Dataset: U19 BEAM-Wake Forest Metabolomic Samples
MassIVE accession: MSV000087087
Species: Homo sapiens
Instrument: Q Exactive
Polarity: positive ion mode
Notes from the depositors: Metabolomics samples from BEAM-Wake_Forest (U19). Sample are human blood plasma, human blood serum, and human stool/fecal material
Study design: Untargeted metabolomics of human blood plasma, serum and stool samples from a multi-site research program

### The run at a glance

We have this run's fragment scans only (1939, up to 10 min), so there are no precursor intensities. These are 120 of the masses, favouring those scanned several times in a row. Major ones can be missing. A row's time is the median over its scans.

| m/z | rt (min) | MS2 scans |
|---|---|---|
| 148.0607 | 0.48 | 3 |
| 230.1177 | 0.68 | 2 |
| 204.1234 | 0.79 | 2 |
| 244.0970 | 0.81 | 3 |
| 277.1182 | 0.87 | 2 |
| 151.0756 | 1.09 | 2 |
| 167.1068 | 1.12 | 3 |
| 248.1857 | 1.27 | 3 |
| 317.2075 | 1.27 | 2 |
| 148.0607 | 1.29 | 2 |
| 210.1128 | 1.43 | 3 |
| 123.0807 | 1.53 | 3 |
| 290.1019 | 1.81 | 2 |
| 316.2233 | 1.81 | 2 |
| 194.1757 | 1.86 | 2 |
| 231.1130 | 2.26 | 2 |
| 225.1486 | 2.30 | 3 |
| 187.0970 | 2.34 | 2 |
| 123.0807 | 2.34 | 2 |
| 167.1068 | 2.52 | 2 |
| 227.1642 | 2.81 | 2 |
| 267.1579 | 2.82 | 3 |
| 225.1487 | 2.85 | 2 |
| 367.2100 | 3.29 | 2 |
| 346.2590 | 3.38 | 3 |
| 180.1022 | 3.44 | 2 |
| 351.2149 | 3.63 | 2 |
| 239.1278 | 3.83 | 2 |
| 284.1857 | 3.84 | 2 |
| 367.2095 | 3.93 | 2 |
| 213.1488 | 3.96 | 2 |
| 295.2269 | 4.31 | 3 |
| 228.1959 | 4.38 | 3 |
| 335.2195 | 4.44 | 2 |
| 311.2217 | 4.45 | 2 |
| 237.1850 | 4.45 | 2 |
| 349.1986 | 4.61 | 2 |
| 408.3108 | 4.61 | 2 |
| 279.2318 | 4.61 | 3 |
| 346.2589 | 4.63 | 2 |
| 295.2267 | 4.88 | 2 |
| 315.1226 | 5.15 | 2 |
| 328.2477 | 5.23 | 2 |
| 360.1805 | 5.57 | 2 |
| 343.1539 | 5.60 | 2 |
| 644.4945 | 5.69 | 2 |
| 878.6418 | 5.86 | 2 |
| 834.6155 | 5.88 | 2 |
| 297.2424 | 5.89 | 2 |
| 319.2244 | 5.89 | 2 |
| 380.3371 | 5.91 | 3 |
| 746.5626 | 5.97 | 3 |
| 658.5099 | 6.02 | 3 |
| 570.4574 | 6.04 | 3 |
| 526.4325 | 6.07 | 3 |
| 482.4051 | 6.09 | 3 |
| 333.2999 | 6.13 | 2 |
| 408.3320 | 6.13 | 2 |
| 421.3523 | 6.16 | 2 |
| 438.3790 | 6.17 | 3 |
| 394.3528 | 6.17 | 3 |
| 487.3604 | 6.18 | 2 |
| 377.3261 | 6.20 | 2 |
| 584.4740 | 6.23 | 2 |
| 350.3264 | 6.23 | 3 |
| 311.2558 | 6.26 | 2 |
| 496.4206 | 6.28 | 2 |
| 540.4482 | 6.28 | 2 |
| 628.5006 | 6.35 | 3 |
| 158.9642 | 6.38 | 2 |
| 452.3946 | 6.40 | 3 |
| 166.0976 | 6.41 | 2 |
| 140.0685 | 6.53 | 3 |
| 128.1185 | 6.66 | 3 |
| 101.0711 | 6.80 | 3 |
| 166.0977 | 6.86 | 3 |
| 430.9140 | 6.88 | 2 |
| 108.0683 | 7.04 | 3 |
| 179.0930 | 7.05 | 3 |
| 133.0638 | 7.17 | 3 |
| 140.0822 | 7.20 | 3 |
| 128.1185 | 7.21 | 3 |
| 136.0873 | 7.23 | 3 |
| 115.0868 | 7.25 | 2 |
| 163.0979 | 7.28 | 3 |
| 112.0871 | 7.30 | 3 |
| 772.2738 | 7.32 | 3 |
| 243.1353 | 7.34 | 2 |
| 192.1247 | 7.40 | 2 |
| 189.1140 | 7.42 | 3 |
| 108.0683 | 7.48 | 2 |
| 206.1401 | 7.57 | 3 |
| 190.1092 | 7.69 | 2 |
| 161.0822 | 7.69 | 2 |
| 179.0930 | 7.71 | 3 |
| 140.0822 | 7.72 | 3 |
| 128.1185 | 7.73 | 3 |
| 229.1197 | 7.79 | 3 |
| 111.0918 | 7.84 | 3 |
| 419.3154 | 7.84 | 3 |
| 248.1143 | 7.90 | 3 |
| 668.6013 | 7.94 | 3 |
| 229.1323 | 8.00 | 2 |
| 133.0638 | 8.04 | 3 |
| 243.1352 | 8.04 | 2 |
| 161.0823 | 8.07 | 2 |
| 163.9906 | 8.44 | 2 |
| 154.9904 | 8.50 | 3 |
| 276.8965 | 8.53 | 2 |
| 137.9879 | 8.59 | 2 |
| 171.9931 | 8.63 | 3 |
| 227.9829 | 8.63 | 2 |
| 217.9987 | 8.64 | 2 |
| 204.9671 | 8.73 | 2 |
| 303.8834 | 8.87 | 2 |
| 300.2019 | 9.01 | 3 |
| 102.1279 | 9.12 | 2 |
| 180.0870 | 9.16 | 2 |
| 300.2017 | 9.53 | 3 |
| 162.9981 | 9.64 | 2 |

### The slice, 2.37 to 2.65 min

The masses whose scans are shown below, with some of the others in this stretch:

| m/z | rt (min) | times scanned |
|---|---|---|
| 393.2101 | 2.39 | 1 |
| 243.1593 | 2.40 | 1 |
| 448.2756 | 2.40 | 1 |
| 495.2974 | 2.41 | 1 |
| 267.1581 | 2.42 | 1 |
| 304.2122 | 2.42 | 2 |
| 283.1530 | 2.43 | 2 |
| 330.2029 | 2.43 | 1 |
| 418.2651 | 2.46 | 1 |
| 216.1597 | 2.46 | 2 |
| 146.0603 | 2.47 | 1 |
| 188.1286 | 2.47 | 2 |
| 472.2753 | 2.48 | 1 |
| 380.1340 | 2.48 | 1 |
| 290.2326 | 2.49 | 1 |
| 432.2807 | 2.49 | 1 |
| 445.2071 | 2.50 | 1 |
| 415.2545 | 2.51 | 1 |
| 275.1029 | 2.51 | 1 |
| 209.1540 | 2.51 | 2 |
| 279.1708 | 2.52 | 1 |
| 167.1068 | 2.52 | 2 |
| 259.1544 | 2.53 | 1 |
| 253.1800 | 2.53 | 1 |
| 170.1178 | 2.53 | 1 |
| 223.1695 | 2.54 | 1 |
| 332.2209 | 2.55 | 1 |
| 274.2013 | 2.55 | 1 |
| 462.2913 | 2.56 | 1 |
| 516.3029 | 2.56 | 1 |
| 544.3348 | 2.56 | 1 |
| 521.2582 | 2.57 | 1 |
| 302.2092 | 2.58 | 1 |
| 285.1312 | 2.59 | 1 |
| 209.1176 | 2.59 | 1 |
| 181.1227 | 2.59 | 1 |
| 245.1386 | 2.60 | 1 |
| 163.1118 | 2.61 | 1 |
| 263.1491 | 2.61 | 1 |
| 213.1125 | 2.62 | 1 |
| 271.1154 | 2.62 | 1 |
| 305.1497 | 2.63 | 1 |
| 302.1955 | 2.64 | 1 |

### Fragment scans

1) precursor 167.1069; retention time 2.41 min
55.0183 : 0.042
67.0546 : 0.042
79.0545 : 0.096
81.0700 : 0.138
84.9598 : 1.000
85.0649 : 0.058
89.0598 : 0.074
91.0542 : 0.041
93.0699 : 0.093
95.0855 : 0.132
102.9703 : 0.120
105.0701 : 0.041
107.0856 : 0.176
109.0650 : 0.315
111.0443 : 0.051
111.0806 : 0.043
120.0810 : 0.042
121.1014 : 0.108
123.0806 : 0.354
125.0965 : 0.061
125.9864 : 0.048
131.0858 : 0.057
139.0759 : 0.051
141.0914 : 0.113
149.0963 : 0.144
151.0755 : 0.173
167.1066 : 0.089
Likely formula C10H14O2 ([M+H]+, ion C10H15O2+). Estimated probability 0.81.
Fragment ions:
- 55.0183 = C3H3O+
- 67.0546 = C5H7+
- 79.0545 = C6H7+ (C4H8O2 lost)
- 81.0700 = C6H9+ (C4H6O2 lost)
- 85.0649 = C5H9O+ (C5H6O lost)
- 91.0542 = C7H7+ (C3H8O2 lost)
- 93.0699 = C7H9+ (C3H6O2 lost)
- 95.0855 = C7H11+ (C3H4O2 lost)
- 105.0701 = C8H9+ (C2H6O2 lost)
- 107.0856 = C8H11+ (C2H4O2 lost)
- 109.0650 = C7H9O+ (C3H6O lost)
- 111.0443 = C6H7O2+ (C4H8 lost)
- 111.0806 = C7H11O+ (C3H4O lost)
- 121.1014 = C9H13+ (CH2O2 lost)
- 123.0806 = C8H11O+ (C2H4O lost)
- 125.0965 = C8H13O+ (C2H2O lost)
- 131.0858 = C10H11+ (2 H2O lost)
- 139.0759 = C8H11O2+ (C2H4 lost)
- 141.0914 = C8H13O2+ (C2H2 lost)
- 149.0963 = C10H13O+ (H2O lost)
- 151.0755 = C9H11O2+ (CH4 lost)
- 167.1066 = C10H15O2+ (precursor)

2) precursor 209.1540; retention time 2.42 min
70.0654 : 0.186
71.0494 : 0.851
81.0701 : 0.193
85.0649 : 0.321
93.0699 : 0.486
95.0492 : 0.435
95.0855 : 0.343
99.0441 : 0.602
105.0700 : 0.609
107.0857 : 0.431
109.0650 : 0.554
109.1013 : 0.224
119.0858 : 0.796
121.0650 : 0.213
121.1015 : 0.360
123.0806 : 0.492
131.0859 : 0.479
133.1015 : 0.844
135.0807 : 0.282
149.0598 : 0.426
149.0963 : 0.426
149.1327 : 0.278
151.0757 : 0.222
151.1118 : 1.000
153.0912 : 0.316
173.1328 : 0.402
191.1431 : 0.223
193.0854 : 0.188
Formula only (level 4): ion C13H21O2+; adduct uncertain.
Fragment ions:
- 71.0494 = C4H7O+
- 81.0701 = C6H9+
- 85.0649 = C5H9O+
- 93.0699 = C7H9+
- 95.0492 = C6H7O+
- 95.0855 = C7H11+
- 99.0441 = C5H7O2+
- 105.0700 = C8H9+
- 107.0857 = C8H11+
- 109.0650 = C7H9O+
- 109.1013 = C8H13+
- 119.0858 = C9H11+ (C4H10O2 lost)
- 121.0650 = C8H9O+ (C5H12O lost)
- 121.1015 = C9H13+ (C4H8O2 lost)
- 123.0806 = C8H11O+ (C5H10O lost)
- 131.0859 = C10H11+
- 133.1015 = C10H13+ (C3H8O2 lost)
- 135.0807 = C9H11O+ (C4H10O lost)
- 149.0963 = C10H13O+ (C3H8O lost)
- 149.1327 = C11H17+ (C2H4O2 lost)
- 151.0757 = C9H11O2+ (C4H10 lost)
- 151.1118 = C10H15O+ (C3H6O lost)
- 153.0912 = C9H13O2+ (C4H8 lost)
- 173.1328 = C13H17+ (2 H2O lost)
- 191.1431 = C13H19O+ (H2O lost)

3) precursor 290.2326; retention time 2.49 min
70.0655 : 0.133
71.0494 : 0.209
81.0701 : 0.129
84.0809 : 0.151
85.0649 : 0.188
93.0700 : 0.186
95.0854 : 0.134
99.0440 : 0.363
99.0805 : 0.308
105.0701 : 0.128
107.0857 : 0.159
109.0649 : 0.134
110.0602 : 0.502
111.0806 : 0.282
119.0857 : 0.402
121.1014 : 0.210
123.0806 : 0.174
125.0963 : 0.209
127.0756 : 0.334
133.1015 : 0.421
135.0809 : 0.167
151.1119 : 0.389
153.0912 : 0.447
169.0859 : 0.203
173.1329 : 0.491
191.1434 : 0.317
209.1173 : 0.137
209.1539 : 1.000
Best ion formula, uncertain: C15H32NO4+. Estimated probability 0.63.
Fragment ions:
- 71.0494 = C4H7O+
- 81.0701 = C6H9+
- 85.0649 = C5H9O+
- 93.0700 = C7H9+
- 95.0854 = C7H11+
- 99.0440 = C5H7O2+
- 99.0805 = C6H11O+
- 105.0701 = C8H9+
- 107.0857 = C8H11+
- 109.0649 = C7H9O+
- 111.0806 = C7H11O+
- 119.0857 = C9H11+
- 121.1014 = C9H13+
- 123.0806 = C8H11O+
- 125.0963 = C8H13O+
- 127.0756 = C7H11O2+
- 133.1015 = C10H13+
- 135.0809 = C9H11O+
- 151.1119 = C10H15O+
- 153.0912 = C9H13O2+
- 173.1329 = C13H17+
- 191.1434 = C13H19O+
- 209.1539 = C13H21O2+

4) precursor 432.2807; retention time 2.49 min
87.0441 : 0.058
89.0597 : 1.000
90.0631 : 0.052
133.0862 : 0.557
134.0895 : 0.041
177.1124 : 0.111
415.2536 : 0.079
[M+NH4]+ of C18H38O10, probably Nonaethylene glycol, OCCOCCOCCOCCOCCOCCOCCOCCOCCO. Estimated probability 0.88. Likely class: Organooxygen compounds.
Fragment ions:
- 87.0441 = C4H7O2+
- 89.0597 = C4H9O2+ (*CCOCCO)
- 133.0862 = C6H13O3+ (*CCOCCOCCO)
- 177.1124 = C8H17O4+ (*CCOCCOCCOCCO)
- 415.2536 = C18H39O10+ (NH3 lost)
Ranked candidates for C18H38O10 [M+NH4]+:
- Nonaethylene glycol, OCCOCCOCCOCCOCCOCCOCCOCCOCCO, p=0.88
- not listed, p=0.12

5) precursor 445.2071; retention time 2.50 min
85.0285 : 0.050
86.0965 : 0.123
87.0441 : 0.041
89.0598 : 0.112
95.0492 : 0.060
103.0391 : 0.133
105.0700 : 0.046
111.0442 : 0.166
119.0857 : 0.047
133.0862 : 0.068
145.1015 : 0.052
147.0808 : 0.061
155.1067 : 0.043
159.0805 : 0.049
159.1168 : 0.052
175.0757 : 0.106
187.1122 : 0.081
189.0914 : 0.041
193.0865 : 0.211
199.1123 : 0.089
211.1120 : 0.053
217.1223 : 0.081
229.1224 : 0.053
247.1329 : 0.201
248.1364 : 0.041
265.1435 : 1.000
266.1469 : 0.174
Losses from the precursor: C6H12O6 to 265.1435. Low-mass fragments fit 159.1168 C12H15+, 145.1015 C11H13+, 133.0862 C6H13O3+, 111.0442 C6H7O2+, 103.0391 C4H7O3+, 95.0492 C6H7O+, 89.0598 C4H9O2+, 86.0965 C5H12N+, 85.0285 C4H5O2+.

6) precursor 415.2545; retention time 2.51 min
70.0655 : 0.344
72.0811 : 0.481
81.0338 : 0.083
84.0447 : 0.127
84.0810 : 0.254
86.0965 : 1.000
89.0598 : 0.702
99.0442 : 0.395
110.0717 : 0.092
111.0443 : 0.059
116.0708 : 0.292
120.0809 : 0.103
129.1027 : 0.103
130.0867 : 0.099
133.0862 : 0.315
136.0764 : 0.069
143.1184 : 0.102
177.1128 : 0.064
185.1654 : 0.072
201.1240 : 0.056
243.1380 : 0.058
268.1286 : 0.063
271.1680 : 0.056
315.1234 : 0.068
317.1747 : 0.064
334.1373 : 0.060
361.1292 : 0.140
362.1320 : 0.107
Comes out with scan 4, and the two masses fit one molecule, C18H38O10, as [M+NH4]+ there and [M+H]+ here. Without that clue: Tentative formulas, best first: C19H35N4O6+, score 0.09. Low-mass fragments fit 143.1184 C7H15N2O+, 136.0764 C8H10NO+, 133.0862 C6H13O3+, 130.0867 C6H12NO2+, 129.1027 C6H13N2O+, 120.0809 C8H10N+, 116.0708 C5H10NO2+, 111.0443 C6H7O2+, 110.0717 C5H8N3+, 99.0442 C5H7O2+, 89.0598 C4H9O2+, 86.0965 C5H12N+, 84.0810 C5H10N+, 84.0447 C4H6NO+, 81.0338 C5H5O+, 72.0811 C4H10N+, 70.0655 C4H8N+. Possible markers: 133.0862 (polyethylene glycol unit), 89.0598 (polyethylene glycol unit), 86.0965 (leucine or isoleucine immonium).

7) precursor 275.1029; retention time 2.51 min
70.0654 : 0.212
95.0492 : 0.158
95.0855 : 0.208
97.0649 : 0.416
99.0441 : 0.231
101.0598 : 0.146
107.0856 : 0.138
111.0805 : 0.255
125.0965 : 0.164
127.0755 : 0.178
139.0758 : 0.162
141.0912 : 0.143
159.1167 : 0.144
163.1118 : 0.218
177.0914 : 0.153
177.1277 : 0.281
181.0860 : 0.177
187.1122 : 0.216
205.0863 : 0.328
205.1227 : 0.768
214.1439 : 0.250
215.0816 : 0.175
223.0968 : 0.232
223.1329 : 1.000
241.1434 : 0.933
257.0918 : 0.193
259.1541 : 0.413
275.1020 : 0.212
Composition C14H15N2O4+; not identified further. This scan alone may not settle the call.

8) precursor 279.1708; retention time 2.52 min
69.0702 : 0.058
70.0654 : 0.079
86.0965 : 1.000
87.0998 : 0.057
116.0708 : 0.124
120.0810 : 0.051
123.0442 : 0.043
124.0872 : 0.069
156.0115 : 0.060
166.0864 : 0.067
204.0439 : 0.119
Likely formula C15H22N2O3 ([M+H]+, ion C15H23N2O3+). Estimated probability 0.94.
Fragment ions:
- 69.0702 = C5H9+
- 70.0654 = C4H8N+
- 86.0965 = C5H12N+
- 116.0708 = C5H10NO2+
- 120.0810 = C8H10N+
- 123.0442 = C7H7O2+
- 166.0864 = C9H12NO2+
Ranked candidates for C15H22N2O3 [M+H]+:
- H-Ile-Phe, CCC(C)C(N)C(=O)NC(Cc1ccccc1)C(=O)O, p=0.16
- H-Leu-Phe-OH, CC(C)CC(N)C(=O)NC(Cc1ccccc1)C(=O)O, p=0.12
- not listed, p=0.72

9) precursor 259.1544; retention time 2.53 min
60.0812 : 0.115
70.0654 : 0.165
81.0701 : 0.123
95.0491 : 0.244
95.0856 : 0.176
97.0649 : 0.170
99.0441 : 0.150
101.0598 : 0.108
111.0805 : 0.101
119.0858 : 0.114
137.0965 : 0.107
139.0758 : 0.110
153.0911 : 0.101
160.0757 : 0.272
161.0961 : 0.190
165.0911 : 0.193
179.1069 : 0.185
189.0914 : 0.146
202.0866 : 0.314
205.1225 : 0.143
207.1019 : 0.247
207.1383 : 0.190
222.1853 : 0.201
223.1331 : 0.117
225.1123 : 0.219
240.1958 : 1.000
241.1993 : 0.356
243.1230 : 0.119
Losses from the precursor: 2 H2O to 223.1331, 3 H2O to 205.1225. Low-mass fragments fit 139.0758 C8H11O2+, 137.0965 C9H13O+, 111.0805 C7H11O+, 101.0598 C5H9O2+, 99.0441 C5H7O2+, 97.0649 C6H9O+, 95.0856 C7H11+, 95.0491 C6H7O+, 81.0701 C6H9+, 70.0654 C4H8N+, 60.0812 C3H10N+. Possible markers: 70.0654 (proline immonium).

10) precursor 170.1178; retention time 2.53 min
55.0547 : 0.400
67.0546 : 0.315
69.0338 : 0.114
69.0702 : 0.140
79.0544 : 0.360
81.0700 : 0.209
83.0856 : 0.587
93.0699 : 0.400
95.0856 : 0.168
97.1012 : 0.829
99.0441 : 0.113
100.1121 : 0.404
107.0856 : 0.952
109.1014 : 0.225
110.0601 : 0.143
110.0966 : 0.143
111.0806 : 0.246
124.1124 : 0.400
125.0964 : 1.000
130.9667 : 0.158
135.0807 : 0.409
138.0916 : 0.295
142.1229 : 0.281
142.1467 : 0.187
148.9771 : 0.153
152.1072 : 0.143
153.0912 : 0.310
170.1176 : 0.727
Composition C9H16NO2+; not identified further. Estimated probability 1.00.
Fragment ions:
- 55.0547 = C4H7+
- 67.0546 = C5H7+
- 69.0338 = C4H5O+
- 69.0702 = C5H9+
- 79.0544 = C6H7+ (C3H9NO2 lost)
- 81.0700 = C6H9+ (C3H7NO2 lost)
- 83.0856 = C6H11+ (C3H5NO2 lost)
- 93.0699 = C7H9+ (C2H7NO2 lost)
- 95.0856 = C7H11+ (C2H5NO2 lost)
- 97.1012 = C7H13+ (C2H3NO2 lost)
- 99.0441 = C5H7O2+ (C4H9N lost)
- 100.1121 = C6H14N+ (C3H2O2 lost)
- 107.0856 = C8H11+ (CH5NO2 lost)
- 109.1014 = C8H13+ (CH3NO2 lost)
- 110.0601 = C6H8NO+ (C3H8O lost)
- 110.0966 = C7H12N+ (C2H4O2 lost)
- 111.0806 = C7H11O+ (C2H5NO lost)
- 124.1124 = C8H14N+ (CH2O2 lost)
- 125.0964 = C8H13O+ (CH3NO lost)
- 135.0807 = C9H11O+ (H2O + NH3 lost)
- 138.0916 = C8H12NO+ (CH4O lost)
- 142.1229 = C8H16NO+ (CO lost)
- 152.1072 = C9H14NO+ (H2O lost)
- 153.0912 = C9H13O2+ (NH3 lost)
- 170.1176 = C9H16NO2+ (precursor)

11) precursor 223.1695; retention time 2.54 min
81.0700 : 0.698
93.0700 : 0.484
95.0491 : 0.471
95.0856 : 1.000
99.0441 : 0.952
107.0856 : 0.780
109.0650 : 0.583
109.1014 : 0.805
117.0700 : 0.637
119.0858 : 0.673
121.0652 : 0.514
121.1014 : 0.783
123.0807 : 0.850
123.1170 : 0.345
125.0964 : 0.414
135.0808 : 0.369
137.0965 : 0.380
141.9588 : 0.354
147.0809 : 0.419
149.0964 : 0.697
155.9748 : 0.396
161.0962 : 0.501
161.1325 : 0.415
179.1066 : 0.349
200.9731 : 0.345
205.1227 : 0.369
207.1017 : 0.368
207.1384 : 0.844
Composition C14H23O2+; not identified further. Estimated probability 1.00.
Fragment ions:
- 81.0700 = C6H9+
- 93.0700 = C7H9+
- 95.0491 = C6H7O+
- 95.0856 = C7H11+
- 99.0441 = C5H7O2+
- 107.0856 = C8H11+
- 109.0650 = C7H9O+
- 109.1014 = C8H13+
- 117.0700 = C9H9+
- 119.0858 = C9H11+
- 121.0652 = C8H9O+
- 121.1014 = C9H13+
- 123.0807 = C8H11O+
- 123.1170 = C9H15+
- 125.0964 = C8H13O+ (C6H10O lost)
- 135.0808 = C9H11O+ (C5H12O lost)
- 137.0965 = C9H13O+ (C5H10O lost)
- 149.0964 = C10H13O+ (C4H10O lost)
- 161.0962 = C11H13O+
- 161.1325 = C12H17+ (C2H6O2 lost)
- 179.1066 = C11H15O2+ (C3H8 lost)
- 207.1384 = C13H19O2+ (CH4 lost)

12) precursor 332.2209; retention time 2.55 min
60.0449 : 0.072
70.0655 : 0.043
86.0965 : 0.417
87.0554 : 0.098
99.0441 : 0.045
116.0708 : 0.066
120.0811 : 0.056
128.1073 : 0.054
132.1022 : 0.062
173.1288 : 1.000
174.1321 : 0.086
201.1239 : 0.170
Low-mass fragments fit 132.1022 C6H14NO2+, 128.1073 C7H14NO+, 120.0811 C8H10N+, 116.0708 C5H10NO2+, 87.0554 C3H7N2O+, 86.0965 C5H12N+, 60.0449 C2H6NO+. Possible markers: 86.0965 (leucine or isoleucine immonium).

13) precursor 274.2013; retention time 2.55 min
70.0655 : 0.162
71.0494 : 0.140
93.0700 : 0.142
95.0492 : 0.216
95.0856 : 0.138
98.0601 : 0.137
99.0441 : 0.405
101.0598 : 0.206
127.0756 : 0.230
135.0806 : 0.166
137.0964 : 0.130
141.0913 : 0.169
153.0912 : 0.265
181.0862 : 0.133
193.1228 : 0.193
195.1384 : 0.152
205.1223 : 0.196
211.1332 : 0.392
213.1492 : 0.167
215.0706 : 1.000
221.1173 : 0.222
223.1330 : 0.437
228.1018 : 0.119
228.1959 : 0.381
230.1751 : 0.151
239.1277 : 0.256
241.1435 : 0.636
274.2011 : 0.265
Best ion formula, uncertain: C14H28NO4+. This scan alone may not settle the call. Estimated probability 0.79.
Fragment ions:
- 70.0655 = C4H8N+
- 71.0494 = C4H7O+
- 93.0700 = C7H9+
- 95.0492 = C6H7O+
- 95.0856 = C7H11+
- 98.0601 = C5H8NO+
- 99.0441 = C5H7O2+
- 101.0598 = C5H9O2+
- 127.0756 = C7H11O2+
- 135.0806 = C9H11O+
- 137.0964 = C9H13O+
- 141.0913 = C8H13O2+
- 193.1228 = C12H17O2+
- 195.1384 = C12H19O2+
- 211.1332 = C12H19O3+
- 213.1492 = C12H21O3+ (C2H7NO lost)
- 228.1959 = C13H26NO2+ (CH2O2 lost)
- 230.1751 = C12H24NO3+ (C2H4O lost)
- 274.2011 = C14H28NO4+ (precursor)

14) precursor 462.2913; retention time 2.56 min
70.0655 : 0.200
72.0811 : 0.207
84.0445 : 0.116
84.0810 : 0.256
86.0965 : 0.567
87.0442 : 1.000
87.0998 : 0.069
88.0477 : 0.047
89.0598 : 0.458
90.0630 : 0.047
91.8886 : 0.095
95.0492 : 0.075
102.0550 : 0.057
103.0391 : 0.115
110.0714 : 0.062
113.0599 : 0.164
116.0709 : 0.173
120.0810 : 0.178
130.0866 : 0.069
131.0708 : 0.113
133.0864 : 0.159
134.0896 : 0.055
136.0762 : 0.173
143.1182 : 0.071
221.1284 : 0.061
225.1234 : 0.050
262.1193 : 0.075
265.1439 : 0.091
Composition C19H44NO11+; not identified further. This scan alone may not settle the call. Estimated probability 0.97.
Fragment ions:
- 87.0442 = C4H7O2+
- 89.0598 = C4H9O2+
- 95.0492 = C6H7O+
- 103.0391 = C4H7O3+
- 113.0599 = C6H9O2+
- 131.0708 = C6H11O3+
- 133.0864 = C6H13O3+

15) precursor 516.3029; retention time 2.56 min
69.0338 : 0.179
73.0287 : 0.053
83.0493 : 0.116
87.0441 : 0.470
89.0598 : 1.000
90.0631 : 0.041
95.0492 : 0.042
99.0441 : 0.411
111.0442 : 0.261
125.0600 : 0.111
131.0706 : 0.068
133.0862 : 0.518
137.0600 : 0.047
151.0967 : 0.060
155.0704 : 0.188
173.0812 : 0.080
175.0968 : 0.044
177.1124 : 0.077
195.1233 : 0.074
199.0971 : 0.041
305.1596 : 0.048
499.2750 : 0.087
Best ion formula, uncertain: C22H46NO12+. Estimated probability 0.69.
Fragment ions:
- 69.0338 = C4H5O+
- 73.0287 = C3H5O2+
- 83.0493 = C5H7O+
- 87.0441 = C4H7O2+
- 89.0598 = C4H9O2+
- 95.0492 = C6H7O+
- 99.0441 = C5H7O2+
- 111.0442 = C6H7O2+
- 125.0600 = C7H9O2+
- 131.0706 = C6H11O3+
- 133.0862 = C6H13O3+
- 137.0600 = C8H9O2+
- 151.0967 = C6H15O4+
- 155.0704 = C8H11O3+
- 173.0812 = C8H13O4+
- 175.0968 = C8H15O4+
- 177.1124 = C8H17O4+
- 195.1233 = C8H19O5+
- 199.0971 = C10H15O4+
- 499.2750 = C22H43O12+ (NH3 lost)
Ranked candidates for C22H42O12 [M+NH4]+:
- OCCOCCOCCOCCOC1COC2C(OCCOCCOCCOCCO)COC12, p=0.28
- O=C(CCCCC(=O)OCCOCCOCCOCCO)OCCOCCOCCOCCO, p=0.06
- OCCOCCOCCOCCOCCOC1COC2C(OCCOCCOCCO)COC12 (in silico), p=0.03
- not listed, p=0.63

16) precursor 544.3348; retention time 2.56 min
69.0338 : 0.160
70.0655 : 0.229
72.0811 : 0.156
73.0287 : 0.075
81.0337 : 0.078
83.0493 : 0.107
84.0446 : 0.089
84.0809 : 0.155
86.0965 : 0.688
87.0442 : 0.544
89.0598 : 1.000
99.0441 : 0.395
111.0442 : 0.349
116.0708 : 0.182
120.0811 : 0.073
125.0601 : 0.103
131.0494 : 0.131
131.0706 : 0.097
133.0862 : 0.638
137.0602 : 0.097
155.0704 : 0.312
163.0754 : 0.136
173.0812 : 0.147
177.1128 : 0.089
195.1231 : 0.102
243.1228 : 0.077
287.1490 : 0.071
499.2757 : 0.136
Best ion formula, uncertain: C24H50NO12+. Estimated probability 0.75.
Fragment ions:
- 69.0338 = C4H5O+
- 73.0287 = C3H5O2+
- 81.0337 = C5H5O+
- 83.0493 = C5H7O+
- 87.0442 = C4H7O2+
- 89.0598 = C4H9O2+
- 99.0441 = C5H7O2+
- 111.0442 = C6H7O2+
- 125.0601 = C7H9O2+
- 131.0494 = C9H7O+
- 131.0706 = C6H11O3+
- 133.0862 = C6H13O3+
- 137.0602 = C8H9O2+
- 155.0704 = C8H11O3+
- 163.0754 = C10H11O2+
- 173.0812 = C8H13O4+
- 177.1128 = C8H17O4+
- 195.1231 = C8H19O5+
- 243.1228 = C12H19O5+
- 287.1490 = C14H23O6+
- 499.2757 = C22H43O12+ (C2H7N lost)

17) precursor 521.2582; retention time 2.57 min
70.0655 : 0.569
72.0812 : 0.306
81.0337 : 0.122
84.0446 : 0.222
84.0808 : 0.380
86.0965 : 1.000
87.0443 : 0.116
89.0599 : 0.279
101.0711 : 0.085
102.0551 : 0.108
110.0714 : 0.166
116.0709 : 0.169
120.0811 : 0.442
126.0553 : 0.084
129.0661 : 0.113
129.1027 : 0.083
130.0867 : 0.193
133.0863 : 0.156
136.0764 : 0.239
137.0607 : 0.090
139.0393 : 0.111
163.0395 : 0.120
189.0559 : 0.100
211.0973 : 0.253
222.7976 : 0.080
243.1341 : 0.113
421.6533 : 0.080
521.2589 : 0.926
Low-mass fragments fit 139.0393 C7H7O3+, 133.0863 C6H13O3+, 130.0867 C6H12NO2+, 129.1027 C6H13N2O+, 129.0661 C5H9N2O2+, 126.0553 C6H8NO2+, 120.0811 C8H10N+, 116.0709 C5H10NO2+, 110.0714 C5H8N3+, 102.0551 C4H8NO2+, 101.0711 C4H9N2O+, 89.0599 C4H9O2+, 87.0443 C4H7O2+, 86.0965 C5H12N+, 84.0808 C5H10N+, 84.0446 C4H6NO+, 81.0337 C5H5O+, 72.0812 C4H10N+, 70.0655 C4H8N+. Possible markers: 133.0863 (polyethylene glycol unit), 120.0811 (phenylalanine immonium), 110.0714 (histidine immonium).

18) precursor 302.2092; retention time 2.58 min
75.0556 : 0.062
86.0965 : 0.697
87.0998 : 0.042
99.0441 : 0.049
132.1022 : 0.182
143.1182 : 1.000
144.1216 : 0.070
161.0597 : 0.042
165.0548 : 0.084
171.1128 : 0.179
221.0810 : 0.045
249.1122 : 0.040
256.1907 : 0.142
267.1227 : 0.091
Low-mass fragments fit 171.1128 C8H15N2O2+, 143.1182 C7H15N2O+, 132.1022 C6H14NO2+, 86.0965 C5H12N+, 75.0556 C2H7N2O+. Possible markers: 86.0965 (leucine or isoleucine immonium).

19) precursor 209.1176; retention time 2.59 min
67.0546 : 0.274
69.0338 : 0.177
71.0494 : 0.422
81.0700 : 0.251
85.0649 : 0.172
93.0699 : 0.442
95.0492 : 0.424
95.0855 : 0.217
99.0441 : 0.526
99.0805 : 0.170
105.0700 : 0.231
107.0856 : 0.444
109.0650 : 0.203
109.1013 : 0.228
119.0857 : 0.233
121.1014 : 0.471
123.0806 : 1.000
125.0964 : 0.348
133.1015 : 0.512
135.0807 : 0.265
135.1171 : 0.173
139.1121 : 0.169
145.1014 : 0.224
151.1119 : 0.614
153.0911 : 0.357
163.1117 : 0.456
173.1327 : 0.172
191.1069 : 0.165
Composition C12H17O3+; not identified further. May be an in-source fragment. Estimated probability 0.99.
Fragment ions:
- 67.0546 = C5H7+
- 69.0338 = C4H5O+
- 71.0494 = C4H7O+
- 81.0700 = C6H9+
- 85.0649 = C5H9O+
- 93.0699 = C7H9+
- 95.0492 = C6H7O+
- 95.0855 = C7H11+
- 99.0441 = C5H7O2+
- 99.0805 = C6H11O+
- 105.0700 = C8H9+
- 107.0856 = C8H11+
- 109.0650 = C7H9O+
- 109.1013 = C8H13+
- 119.0857 = C9H11+ (C3H6O3 lost)
- 121.1014 = C9H13+ (C3H4O3 lost)
- 123.0806 = C8H11O+ (C4H6O2 lost)
- 125.0964 = C8H13O+ (C4H4O2 lost)
- 133.1015 = C10H13+ (C2H4O3 lost)
- 135.0807 = C9H11O+ (C3H6O2 lost)
- 135.1171 = C10H15+ (C2H2O3 lost)
- 139.1121 = C9H15O+ (C3H2O2 lost)
- 145.1014 = C11H13+ (CH2O2 + H2O lost)
- 151.1119 = C10H15O+ (C2H2O2 lost)
- 153.0911 = C9H13O2+ (C3H4O lost)
- 163.1117 = C11H15O+ (CH2O2 lost)
- 191.1069 = C12H15O2+ (H2O lost)

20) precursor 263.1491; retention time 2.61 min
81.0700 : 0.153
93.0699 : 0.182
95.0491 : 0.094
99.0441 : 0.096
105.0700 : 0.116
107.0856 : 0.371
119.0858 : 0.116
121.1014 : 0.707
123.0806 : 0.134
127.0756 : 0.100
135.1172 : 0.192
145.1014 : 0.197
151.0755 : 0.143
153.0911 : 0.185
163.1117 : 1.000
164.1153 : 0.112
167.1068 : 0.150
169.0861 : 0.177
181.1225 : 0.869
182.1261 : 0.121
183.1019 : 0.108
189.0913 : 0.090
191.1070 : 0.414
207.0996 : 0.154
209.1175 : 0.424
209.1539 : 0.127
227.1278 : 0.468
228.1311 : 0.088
Likely formula C12H22O6 ([M+H]+, ion C12H23O6+). Estimated probability 0.99.
Fragment ions:
- 81.0700 = C6H9+
- 93.0699 = C7H9+
- 95.0491 = C6H7O+
- 99.0441 = C5H7O2+
- 105.0700 = C8H9+
- 107.0856 = C8H11+
- 119.0858 = C9H11+
- 121.1014 = C9H13+
- 123.0806 = C8H11O+
- 127.0756 = C7H11O2+
- 135.1172 = C10H15+
- 145.1014 = C11H13+
- 151.0755 = C9H11O2+
- 153.0911 = C9H13O2+
- 163.1117 = C11H15O+
- 167.1068 = C10H15O2+
- 169.0861 = C9H13O3+
- 181.1225 = C11H17O2+
- 183.1019 = C10H15O3+
- 191.1070 = C12H15O2+
- 209.1175 = C12H17O3+ (3 H2O lost)
- 227.1278 = C12H19O4+ (2 H2O lost)

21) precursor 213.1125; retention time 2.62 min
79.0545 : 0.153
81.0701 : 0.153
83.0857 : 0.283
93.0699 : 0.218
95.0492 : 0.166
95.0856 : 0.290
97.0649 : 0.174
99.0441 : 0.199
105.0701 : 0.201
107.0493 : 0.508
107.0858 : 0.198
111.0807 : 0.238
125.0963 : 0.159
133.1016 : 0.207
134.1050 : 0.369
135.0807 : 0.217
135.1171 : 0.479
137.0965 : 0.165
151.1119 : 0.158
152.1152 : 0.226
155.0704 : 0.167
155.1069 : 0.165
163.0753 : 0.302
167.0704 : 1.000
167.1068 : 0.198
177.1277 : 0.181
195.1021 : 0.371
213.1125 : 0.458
Level 4: C11H17O4+.
Fragment ions:
- 79.0545 = C6H7+
- 81.0701 = C6H9+
- 83.0857 = C6H11+
- 93.0699 = C7H9+
- 95.0492 = C6H7O+
- 95.0856 = C7H11+
- 97.0649 = C6H9O+
- 99.0441 = C5H7O2+
- 105.0701 = C8H9+
- 107.0493 = C7H7O+
- 107.0858 = C8H11+
- 111.0807 = C7H11O+
- 125.0963 = C8H13O+ (C3H4O3 lost)
- 133.1016 = C10H13+ (CH4O4 lost)
- 135.0807 = C9H11O+ (C2H6O3 lost)
- 135.1171 = C10H15+ (CH2O4 lost)
- 137.0965 = C9H13O+ (C2H4O3 lost)
- 151.1119 = C10H15O+ (CH2O3 lost)
- 155.0704 = C8H11O3+ (C3H6O lost)
- 155.1069 = C9H15O2+ (C2H2O2 lost)
- 163.0753 = C10H11O2+
- 167.0704 = C9H11O3+ (C2H6O lost)
- 167.1068 = C10H15O2+ (CH2O2 lost)
- 195.1021 = C11H15O3+ (H2O lost)
- 213.1125 = C11H17O4+ (precursor)

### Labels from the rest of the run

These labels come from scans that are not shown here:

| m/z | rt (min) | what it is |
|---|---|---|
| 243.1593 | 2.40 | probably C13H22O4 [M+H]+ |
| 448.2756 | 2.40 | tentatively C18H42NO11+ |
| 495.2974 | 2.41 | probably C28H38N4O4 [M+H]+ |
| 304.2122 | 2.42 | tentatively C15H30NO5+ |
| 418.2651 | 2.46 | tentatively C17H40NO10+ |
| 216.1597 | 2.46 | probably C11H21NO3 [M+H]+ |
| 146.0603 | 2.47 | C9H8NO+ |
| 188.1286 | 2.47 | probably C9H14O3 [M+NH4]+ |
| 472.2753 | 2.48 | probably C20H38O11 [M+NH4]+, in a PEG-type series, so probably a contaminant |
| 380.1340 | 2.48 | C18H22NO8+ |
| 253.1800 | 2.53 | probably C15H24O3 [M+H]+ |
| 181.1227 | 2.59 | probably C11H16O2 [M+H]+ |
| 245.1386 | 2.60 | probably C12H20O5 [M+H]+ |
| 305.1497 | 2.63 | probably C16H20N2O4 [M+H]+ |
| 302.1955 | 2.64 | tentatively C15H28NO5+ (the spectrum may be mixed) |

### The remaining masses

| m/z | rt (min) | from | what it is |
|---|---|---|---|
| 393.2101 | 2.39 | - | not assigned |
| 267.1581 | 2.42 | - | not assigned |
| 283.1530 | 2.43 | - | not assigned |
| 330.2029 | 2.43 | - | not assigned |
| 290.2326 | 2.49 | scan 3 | tentatively C15H32NO4+ |
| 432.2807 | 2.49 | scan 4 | likely Nonaethylene glycol, C18H38O10 [M+NH4]+, usually a lab contaminant |
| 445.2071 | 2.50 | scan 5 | not assigned |
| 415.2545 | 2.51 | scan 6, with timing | probably [M+H]+ of the molecule that gives 432.2807 (likely Nonaethylene glycol), usually a lab contaminant |
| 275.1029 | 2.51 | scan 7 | probably C14H15N2O4+ |
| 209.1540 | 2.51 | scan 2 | C13H21O2+ |
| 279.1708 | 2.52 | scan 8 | probably C15H22N2O3 [M+H]+ |
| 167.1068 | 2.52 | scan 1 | probably C10H14O2 [M+H]+ |
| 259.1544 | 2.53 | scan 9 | not assigned |
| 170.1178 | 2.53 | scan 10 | C9H16NO2+ |
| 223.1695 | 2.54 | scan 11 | C14H23O2+ |
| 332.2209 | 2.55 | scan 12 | not assigned |
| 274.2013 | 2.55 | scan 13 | tentatively C14H28NO4+ |
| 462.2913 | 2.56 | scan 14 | probably C19H44NO11+ |
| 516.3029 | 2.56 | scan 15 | tentatively C22H46NO12+, in a PEG-type series, so probably a contaminant |
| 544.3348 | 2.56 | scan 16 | tentatively C24H50NO12+ |
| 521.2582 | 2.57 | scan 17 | not assigned |
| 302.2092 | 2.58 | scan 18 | not assigned |
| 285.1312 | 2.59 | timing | probably [M+Na]+ of the molecule that gives 263.1491 (C12H22O6) |
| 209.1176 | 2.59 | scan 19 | C12H17O3+ |
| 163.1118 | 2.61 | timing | probably [M+H-H2O]+ of the molecule that gives 181.1227 (C11H16O2) |
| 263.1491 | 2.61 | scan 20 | probably C12H22O6 [M+H]+ |
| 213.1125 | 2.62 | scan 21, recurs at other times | C11H17O4+ (perhaps background, or a peak's tail) |
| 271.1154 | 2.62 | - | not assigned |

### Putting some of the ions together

- At 2.49 min, 2 masses probably come from one molecule, likely Nonaethylene glycol (C18H38O10), usually a lab contaminant: 432.2807 [M+NH4]+ and 415.2545 [M+H]+.
- At 2.59 min, 2 masses probably come from one molecule, C11H16O2: 181.1227 [M+H]+ and 163.1118 [M+H-H2O]+.
- At 2.61 min, 2 masses probably come from one molecule, C12H22O6: 263.1491 [M+H]+ and 285.1312 [M+Na]+.